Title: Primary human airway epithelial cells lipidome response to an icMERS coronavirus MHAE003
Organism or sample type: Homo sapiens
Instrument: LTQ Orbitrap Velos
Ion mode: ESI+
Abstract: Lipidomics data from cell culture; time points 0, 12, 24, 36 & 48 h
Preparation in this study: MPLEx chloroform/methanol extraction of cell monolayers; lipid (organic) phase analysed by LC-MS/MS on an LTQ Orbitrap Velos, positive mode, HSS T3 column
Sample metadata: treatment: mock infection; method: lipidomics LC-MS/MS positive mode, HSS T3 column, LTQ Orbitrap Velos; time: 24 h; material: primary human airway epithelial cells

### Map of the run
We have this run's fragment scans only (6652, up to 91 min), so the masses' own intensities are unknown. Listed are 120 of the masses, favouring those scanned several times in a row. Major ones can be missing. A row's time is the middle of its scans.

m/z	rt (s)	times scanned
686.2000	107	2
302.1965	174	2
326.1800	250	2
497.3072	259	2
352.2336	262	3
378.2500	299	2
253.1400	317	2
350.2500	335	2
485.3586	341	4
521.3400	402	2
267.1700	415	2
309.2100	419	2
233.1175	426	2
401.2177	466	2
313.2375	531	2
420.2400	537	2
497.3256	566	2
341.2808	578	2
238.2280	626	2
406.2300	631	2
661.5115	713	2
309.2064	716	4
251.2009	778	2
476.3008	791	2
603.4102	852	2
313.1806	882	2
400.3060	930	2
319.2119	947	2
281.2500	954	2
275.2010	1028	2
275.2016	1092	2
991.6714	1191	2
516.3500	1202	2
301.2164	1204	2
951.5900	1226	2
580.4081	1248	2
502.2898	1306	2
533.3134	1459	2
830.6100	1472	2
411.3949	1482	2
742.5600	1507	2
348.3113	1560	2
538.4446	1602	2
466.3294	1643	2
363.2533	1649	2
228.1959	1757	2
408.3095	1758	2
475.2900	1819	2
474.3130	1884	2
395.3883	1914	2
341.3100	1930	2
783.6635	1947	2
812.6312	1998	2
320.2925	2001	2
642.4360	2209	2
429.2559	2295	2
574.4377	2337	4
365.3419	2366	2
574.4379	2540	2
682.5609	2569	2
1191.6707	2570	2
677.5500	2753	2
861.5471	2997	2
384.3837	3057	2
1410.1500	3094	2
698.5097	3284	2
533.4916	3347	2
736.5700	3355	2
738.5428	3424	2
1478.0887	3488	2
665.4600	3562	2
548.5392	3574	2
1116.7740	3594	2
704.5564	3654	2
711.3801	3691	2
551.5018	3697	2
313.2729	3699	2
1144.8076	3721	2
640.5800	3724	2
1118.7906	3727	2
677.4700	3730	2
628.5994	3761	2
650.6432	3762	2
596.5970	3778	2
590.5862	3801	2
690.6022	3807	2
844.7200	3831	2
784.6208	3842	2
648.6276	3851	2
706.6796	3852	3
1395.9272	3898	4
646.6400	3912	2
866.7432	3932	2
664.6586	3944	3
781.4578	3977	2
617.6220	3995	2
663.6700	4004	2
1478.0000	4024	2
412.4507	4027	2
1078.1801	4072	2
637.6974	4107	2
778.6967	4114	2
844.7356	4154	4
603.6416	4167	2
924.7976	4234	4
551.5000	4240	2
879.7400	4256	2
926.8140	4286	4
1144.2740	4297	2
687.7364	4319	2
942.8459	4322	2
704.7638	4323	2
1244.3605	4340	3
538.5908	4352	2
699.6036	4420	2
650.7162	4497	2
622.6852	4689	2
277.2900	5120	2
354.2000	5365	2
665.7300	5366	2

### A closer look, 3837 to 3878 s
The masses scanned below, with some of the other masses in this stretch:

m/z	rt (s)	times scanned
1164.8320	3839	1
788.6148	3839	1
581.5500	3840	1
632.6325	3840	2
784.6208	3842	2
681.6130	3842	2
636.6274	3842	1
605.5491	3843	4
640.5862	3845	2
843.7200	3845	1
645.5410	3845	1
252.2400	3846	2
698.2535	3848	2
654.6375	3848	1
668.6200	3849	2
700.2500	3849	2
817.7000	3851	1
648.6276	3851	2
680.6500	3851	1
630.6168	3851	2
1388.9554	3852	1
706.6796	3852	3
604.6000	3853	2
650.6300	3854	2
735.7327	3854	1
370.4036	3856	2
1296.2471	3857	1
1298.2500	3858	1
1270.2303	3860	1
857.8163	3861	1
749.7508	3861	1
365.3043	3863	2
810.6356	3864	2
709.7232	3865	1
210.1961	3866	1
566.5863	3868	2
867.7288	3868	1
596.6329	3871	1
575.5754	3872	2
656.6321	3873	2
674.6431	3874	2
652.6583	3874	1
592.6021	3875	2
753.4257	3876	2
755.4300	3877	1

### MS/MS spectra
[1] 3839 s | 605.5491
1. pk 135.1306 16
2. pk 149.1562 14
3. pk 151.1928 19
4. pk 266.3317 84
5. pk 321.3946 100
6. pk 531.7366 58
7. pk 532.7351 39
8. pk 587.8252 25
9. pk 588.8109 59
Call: The ion is C39H73O4+. A better scan would help confirm this.

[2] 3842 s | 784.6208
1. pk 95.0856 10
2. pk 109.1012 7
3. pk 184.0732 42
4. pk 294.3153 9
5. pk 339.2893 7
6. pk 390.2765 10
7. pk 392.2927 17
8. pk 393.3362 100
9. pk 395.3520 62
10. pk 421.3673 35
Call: The ion is C45H87NO7P+. (p = 1.00). Likely class: Glycerophospholipids.
Fragment ions: 421.3673 C27H49O3+; 395.3520 C25H47O3+; 393.3362 C25H45O3+; 339.2893 C21H39O3+; 294.3153 C20H40N+; 184.0732 C5H15NO4P+; 109.1012 C8H13+; 95.0856 C7H11+

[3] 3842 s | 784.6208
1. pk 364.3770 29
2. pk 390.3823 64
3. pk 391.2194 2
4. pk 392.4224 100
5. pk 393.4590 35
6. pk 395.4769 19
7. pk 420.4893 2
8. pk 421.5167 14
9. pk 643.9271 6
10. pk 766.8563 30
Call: A weak lead: PE 40:1, C45H88NO8P, [M+H-H2O]+.

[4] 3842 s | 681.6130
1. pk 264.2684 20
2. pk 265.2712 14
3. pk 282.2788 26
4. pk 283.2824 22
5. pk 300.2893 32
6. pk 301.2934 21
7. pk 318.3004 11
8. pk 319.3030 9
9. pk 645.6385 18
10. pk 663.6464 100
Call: The ion is C41H81N2O5+. This ion alone may not settle the call. Some main peaks are unassigned, so the spectrum may be mixed.

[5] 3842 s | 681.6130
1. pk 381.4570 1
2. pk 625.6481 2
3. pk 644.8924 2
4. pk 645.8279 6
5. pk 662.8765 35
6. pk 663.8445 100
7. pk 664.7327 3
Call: The ion is C41H81N2O5+. This ion alone may not settle the call. Some main peaks are unassigned, so the spectrum may be mixed.

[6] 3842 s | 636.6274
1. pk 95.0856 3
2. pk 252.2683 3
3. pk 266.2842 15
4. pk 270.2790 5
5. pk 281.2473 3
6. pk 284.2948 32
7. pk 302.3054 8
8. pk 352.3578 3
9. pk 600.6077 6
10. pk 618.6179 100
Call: A weak lead: Cer 41:1;O2, C41H81NO3, [M+H]+. (p = 0.55).
Fragment ions: 618.6179 C41H80NO2+ (loss of H2O); 600.6077 C41H78NO+ (loss of 2 H2O); 302.3054 C18H40NO2+; 284.2948 C18H38NO+; 270.2790 C17H36NO+; 266.2842 C18H36N+

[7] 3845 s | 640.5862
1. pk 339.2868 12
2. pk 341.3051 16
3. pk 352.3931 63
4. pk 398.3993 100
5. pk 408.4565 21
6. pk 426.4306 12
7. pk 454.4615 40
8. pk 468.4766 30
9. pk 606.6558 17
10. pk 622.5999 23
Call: The ion is C39H78NO5+. (p = 0.97).
Fragment ions: 468.4766 C30H62NO2+; 454.4615 C29H60NO2+; 426.4306 C27H56NO2+; 408.4565 C28H58N+; 398.3993 C25H52NO2+; 352.3931 C24H50N+; 341.3051 C21H41O3+

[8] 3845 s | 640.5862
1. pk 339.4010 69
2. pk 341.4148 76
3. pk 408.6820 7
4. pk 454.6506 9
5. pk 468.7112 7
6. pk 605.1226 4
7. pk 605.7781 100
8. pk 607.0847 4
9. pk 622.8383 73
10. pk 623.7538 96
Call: Best ion formula, uncertain: C39H78NO5+. A better scan would help confirm this. Some main peaks are unassigned, so the spectrum may be mixed.

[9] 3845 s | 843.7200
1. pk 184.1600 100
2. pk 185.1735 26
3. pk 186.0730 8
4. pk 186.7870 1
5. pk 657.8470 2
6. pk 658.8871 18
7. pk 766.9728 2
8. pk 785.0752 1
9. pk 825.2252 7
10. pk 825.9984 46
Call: Best ion formula, uncertain: C49H98N2O6P+. What was isolated is the M+2 isotope of that ion.

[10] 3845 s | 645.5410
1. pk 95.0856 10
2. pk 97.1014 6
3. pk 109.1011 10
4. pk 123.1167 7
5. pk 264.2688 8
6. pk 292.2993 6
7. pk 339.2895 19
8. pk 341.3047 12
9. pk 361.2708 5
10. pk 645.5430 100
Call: Best ion formula, uncertain: C39H74NaO5+.
Fragment ions: 645.5430 C39H74NaO5+ precursor; 361.2708 C21H38NaO3+; 341.3047 C21H41O3+; 123.1167 C9H15+; 109.1011 C8H13+; 97.1014 C7H13+; 95.0856 C7H11+

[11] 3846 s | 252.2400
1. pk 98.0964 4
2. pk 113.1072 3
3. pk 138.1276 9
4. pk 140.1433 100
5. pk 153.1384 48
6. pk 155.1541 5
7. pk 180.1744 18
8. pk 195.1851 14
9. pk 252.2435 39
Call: Unknown.

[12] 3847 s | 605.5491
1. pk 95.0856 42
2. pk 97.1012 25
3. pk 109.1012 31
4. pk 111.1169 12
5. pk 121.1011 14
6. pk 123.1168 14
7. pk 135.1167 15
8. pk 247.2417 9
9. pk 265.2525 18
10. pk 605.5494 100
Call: Likely formula C39H74O5 ([M+H-H2O]+, ion C39H73O4+). (p = 0.95).
Fragment ions: 605.5494 C39H73O4+ precursor; 265.2525 C18H33O+; 247.2417 C18H31+; 135.1167 C10H15+; 123.1168 C9H15+; 121.1011 C9H13+; 111.1169 C8H15+; 109.1012 C8H13+; 97.1012 C7H13+; 95.0856 C7H11+

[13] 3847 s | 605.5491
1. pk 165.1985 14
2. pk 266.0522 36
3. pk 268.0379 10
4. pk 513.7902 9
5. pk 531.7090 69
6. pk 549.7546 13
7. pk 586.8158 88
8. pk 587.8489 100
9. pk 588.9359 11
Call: The ion is C39H73O4+. A better scan would help confirm this.

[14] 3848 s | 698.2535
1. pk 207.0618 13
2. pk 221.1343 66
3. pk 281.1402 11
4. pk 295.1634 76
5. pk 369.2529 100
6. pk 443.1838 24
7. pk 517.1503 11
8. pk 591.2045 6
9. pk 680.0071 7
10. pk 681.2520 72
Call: Reads as siloxane background ion. A better scan would help confirm this. (p = 0.93)

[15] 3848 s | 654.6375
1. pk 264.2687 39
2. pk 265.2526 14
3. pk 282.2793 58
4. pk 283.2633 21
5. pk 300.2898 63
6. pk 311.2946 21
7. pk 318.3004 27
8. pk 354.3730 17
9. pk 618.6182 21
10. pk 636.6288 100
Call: Likely the lipid Cer 41:0;O3 (C41H83NO4, [M+H]+). (p = 0.77).
Fragment ions: 636.6288 C41H82NO3+ (loss of H2O); 618.6182 C41H80NO2+ (loss of 2 H2O); 354.3730 C23H48NO+; 318.3004 C18H40NO3+; 311.2946 C20H39O2+; 300.2898 C18H38NO2+; 283.2633 C18H35O2+; 282.2793 C18H36NO+; 265.2526 C18H33O+; 264.2687 C18H34N+

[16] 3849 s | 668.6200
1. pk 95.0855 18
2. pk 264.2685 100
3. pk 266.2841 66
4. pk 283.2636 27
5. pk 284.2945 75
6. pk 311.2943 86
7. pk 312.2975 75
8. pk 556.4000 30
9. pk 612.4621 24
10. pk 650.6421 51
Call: Best ion formula, uncertain: C41H82NO5+. A better scan would help confirm this. (p = 0.73).
Fragment ions: 311.2943 C20H39O2+; 284.2945 C18H38NO+; 283.2636 C18H35O2+; 266.2841 C18H36N+; 264.2685 C18H34N+; 95.0855 C7H11+

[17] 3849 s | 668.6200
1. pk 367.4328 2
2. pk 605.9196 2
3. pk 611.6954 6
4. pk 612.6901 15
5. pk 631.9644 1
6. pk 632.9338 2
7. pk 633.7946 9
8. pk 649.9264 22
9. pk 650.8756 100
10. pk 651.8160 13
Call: Best ion formula, uncertain: C41H82NO5+. A better scan would help confirm this. Some main peaks are unassigned, so the spectrum may be mixed.

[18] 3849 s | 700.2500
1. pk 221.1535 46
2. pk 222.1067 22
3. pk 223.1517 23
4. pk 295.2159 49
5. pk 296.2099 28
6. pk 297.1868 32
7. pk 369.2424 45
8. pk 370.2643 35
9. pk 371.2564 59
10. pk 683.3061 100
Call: Reads as siloxane background ion. A better scan would help confirm this. (p = 0.93)

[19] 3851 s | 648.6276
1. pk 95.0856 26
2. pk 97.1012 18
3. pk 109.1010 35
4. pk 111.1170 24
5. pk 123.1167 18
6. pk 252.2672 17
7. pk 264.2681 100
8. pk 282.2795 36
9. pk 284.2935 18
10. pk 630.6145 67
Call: ceramide; Cer 18:1;O2/24:1; C42H81NO3; [M+H]+.
Fragment ions: 630.6145 C42H80NO2+ (loss of H2O); 284.2935 C18H38NO+; 282.2795 C18H36NO+; 264.2681 C18H34N+; 252.2672 C17H34N+; 123.1167 C9H15+; 111.1170 C8H15+; 109.1010 C8H13+; 97.1012 C7H13+; 95.0856 C7H11+

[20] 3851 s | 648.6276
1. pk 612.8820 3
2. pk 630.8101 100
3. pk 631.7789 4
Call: The ion is C42H82NO3+. A better scan would help confirm this. Some main peaks are unassigned, so the spectrum may be mixed.

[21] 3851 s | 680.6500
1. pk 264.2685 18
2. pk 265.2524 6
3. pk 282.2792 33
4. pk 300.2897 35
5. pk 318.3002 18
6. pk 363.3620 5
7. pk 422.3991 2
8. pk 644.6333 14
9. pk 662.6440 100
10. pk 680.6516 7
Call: A weak lead: Cer 43:1;O3, C43H85NO4, [M+H]+. (p = 0.53).
Fragment ions: 680.6516 C43H86NO4+ precursor; 662.6440 C43H84NO3+ (loss of H2O); 644.6333 C43H82NO2+ (loss of 2 H2O); 363.3620 C25H47O+; 318.3002 C18H40NO3+; 300.2897 C18H38NO2+; 282.2792 C18H36NO+; 265.2524 C18H33O+; 264.2685 C18H34N+

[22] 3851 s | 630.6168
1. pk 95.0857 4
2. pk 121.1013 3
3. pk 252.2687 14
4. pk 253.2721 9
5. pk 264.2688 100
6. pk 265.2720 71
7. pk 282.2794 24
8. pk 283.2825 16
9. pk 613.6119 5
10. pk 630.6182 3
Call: Elutes with scan 19, and together they fit one molecule, C42H81NO3, as [M+H]+ there and [M+H-H2O]+ here. The ion is then C42H80NO2+.
Fragment ions: 630.6182 C42H80NO2+ precursor; 282.2794 C18H36NO+; 264.2688 C18H34N+; 252.2687 C17H34N+

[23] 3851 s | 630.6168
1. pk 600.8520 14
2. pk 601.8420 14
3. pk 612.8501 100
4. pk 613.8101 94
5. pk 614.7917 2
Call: Appears at about the same time as scan 19, and the two masses fit one molecule, C42H81NO3, as [M+H]+ there and [M+H-H2O]+ here. That would make the ion C42H80NO2+.

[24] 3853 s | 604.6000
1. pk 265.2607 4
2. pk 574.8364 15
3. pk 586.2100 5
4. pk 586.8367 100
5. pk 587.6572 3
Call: The ion is C40H78NO2+. A better scan would help confirm this. Some main peaks are unassigned, so the spectrum may be mixed.

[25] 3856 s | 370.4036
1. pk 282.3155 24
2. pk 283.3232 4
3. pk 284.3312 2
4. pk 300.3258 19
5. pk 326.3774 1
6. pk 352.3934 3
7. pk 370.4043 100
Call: The ion is C24H52NO+. (p = 0.99).
Fragment ions: 370.4043 C24H52NO+ precursor; 352.3934 C24H50N+ (loss of H2O); 300.3258 C19H42NO+ (loss of C5H10); 284.3312 C19H42N+ (loss of C5H10O); 282.3155 C19H40N+ (loss of C5H12O)

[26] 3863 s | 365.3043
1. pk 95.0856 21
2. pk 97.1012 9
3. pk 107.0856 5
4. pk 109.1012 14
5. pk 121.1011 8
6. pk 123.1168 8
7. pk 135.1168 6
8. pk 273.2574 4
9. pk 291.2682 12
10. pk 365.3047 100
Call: A weak lead: MG 20:2, C23H42O4, [M+H-H2O]+. (p = 0.50).
Fragment ions: 365.3047 C23H41O3+ precursor; 291.2682 C20H35O+ (loss of C3H6O2); 273.2574 C20H33+ (loss of C3H8O3); 135.1168 C10H15+; 123.1168 C9H15+; 121.1011 C9H13+; 109.1012 C8H13+; 107.0856 C8H11+; 97.1012 C7H13+; 95.0856 C7H11+

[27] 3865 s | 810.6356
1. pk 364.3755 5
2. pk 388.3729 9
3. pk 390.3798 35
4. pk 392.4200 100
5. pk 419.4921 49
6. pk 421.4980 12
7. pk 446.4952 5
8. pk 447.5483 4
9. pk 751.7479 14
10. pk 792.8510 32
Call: The ion is C47H89NO7P+. A better scan would help confirm this. Some main peaks are unassigned, so the spectrum may be mixed.

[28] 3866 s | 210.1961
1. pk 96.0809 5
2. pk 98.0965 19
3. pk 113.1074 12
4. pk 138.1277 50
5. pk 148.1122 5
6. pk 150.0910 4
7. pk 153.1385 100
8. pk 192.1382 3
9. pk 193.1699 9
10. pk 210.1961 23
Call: Likely formula C12H23N3 ([M+H]+, ion C12H24N3+). (p = 0.85).
Fragment ions: 210.1961 C12H24N3+ precursor; 193.1699 C12H21N2+ (loss of NH3); 153.1385 C9H17N2+ (loss of C3H7N); 138.1277 C9H16N+ (loss of C3H8N2); 113.1074 C6H13N2+ (loss of C6H11N); 98.0965 C6H12N+; 96.0809 C6H10N+

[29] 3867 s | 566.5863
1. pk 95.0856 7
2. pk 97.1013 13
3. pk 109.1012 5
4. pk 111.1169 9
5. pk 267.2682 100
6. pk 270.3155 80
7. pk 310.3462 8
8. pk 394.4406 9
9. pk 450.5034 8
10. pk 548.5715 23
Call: Likely formula C37H75NO2 ([M+H]+, ion C37H76NO2+). (p = 0.81).
Fragment ions: 450.5034 C31H64N+; 394.4406 C27H56N+; 310.3462 C21H44N+; 270.3155 C18H40N+; 267.2682 C18H35O+; 111.1169 C8H15+; 109.1012 C8H13+; 97.1013 C7H13+; 95.0856 C7H11+

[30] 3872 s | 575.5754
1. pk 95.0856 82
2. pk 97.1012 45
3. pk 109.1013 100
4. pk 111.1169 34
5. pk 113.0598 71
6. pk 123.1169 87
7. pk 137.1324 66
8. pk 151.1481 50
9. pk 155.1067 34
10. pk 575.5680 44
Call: Best ion formula, uncertain: C39H75O2+. (p = 0.56).
Fragment ions: 155.1067 C9H15O2+; 151.1481 C11H19+; 137.1324 C10H17+; 123.1169 C9H15+; 113.0598 C6H9O2+; 111.1169 C8H15+; 109.1013 C8H13+; 97.1012 C7H13+; 95.0856 C7H11+

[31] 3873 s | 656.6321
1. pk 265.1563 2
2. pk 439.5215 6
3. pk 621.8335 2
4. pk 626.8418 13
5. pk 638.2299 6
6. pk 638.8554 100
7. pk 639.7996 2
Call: Best ion formula, uncertain: C44H82NO2+. A better scan would help confirm this. Some main peaks are unassigned, so the spectrum may be mixed.

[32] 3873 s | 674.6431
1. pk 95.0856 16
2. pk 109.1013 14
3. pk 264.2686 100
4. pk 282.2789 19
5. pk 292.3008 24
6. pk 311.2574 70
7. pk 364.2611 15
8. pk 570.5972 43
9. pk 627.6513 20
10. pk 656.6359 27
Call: Likely the lipid Cer 42:0;O2 (C42H85NO3, [M+Na]+). This ion alone may not settle the call. (p = 0.72).
Fragment ions: 656.6359 C42H83NNaO2+ (loss of H2O); 292.3008 C20H38N+; 282.2789 C18H36NO+; 264.2686 C18H34N+; 109.1013 C8H13+; 95.0856 C7H11+

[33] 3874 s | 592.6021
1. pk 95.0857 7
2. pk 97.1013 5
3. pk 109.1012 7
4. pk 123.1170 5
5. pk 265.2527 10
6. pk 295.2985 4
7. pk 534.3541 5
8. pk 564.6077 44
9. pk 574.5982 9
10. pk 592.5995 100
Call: Likely formula C39H77NO2 ([M+H]+, ion C39H78NO2+). (p = 0.71).
Fragment ions: 592.5995 C39H78NO2+ precursor; 564.6077 C38H78NO+ (loss of CO); 295.2985 C20H39O+; 265.2527 C18H33O+; 123.1170 C9H15+; 109.1012 C8H13+; 97.1013 C7H13+; 95.0857 C7H11+

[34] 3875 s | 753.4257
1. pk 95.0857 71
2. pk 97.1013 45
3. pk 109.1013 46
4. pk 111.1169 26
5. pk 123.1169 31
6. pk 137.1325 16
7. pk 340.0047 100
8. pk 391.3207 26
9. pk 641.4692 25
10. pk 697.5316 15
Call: Low-mass fragments fit 137.1325 C10H17+, 123.1169 C9H15+, 111.1169 C8H15+, 109.1013 C8H13+, 97.1013 C7H13+, 95.0857 C7H11+.

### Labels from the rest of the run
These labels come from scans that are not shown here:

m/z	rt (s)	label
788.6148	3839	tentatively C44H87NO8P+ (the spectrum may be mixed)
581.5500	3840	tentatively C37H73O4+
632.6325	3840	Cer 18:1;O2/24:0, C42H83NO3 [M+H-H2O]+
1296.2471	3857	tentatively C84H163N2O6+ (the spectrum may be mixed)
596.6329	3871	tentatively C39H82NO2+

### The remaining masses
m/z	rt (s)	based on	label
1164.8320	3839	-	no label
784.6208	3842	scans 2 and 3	tentatively PE 40:1, C45H88NO8P [M+H-H2O]+
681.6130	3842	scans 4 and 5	probably C41H81N2O5+ (the spectrum may be mixed)
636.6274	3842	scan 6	tentatively Cer 41:1;O2, C41H81NO3 [M+H]+
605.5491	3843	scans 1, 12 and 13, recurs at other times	probably C39H74O5 [M+H-H2O]+ (perhaps background, or a peak's tail)
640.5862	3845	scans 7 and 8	C39H78NO5+
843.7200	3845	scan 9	perhaps an isotope peak of C49H98N2O6P+
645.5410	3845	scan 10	tentatively C39H74NaO5+
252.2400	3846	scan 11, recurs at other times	no label (perhaps background, or a peak's tail)
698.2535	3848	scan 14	probably a siloxane background ion
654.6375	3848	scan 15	likely Cer 41:0;O3, C41H83NO4 [M+H]+
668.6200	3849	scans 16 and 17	tentatively C41H82NO5+
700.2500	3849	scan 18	probably a siloxane background ion
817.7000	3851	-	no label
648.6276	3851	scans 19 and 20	Cer 18:1;O2/24:1, C42H81NO3 [M+H]+
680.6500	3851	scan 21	tentatively Cer 43:1;O3, C43H85NO4 [M+H]+
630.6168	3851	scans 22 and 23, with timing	probably [M+H-H2O]+ of the molecule that gives 648.6276 (Cer 18:1;O2/24:1)
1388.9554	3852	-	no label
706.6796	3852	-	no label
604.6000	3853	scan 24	probably C40H78NO2+ (the spectrum may be mixed)
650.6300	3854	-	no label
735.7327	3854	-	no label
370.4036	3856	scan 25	C24H52NO+
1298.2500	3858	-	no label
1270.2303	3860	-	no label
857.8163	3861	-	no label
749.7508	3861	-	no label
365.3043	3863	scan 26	tentatively MG 20:2, C23H42O4 [M+H-H2O]+
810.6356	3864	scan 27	probably C47H89NO7P+ (the spectrum may be mixed)
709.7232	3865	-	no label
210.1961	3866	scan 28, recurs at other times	probably C12H23N3 [M+H]+ (perhaps background, or a peak's tail)
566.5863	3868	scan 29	probably C37H75NO2 [M+H]+
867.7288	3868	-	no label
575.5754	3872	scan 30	tentatively C39H75O2+
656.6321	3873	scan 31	tentatively C44H82NO2+ (the spectrum may be mixed)
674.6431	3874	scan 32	likely Cer 42:0;O2, C42H85NO3 [M+Na]+
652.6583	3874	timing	probably [M+H]+ of the molecule that gives 674.6431 (likely Cer 42:0;O2)
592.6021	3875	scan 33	probably C39H77NO2 [M+H]+
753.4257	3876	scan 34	no label
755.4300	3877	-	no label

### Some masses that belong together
- At 3851 s, 2 masses probably come from one molecule, Cer 18:1;O2/24:1 (C42H81NO3): 648.6276 [M+H]+ and 630.6168 [M+H-H2O]+.
- At 3874 s, 2 masses probably come from one molecule, likely Cer 42:0;O2 (C42H85NO3): 674.6431 [M+Na]+ and 652.6583 [M+H]+.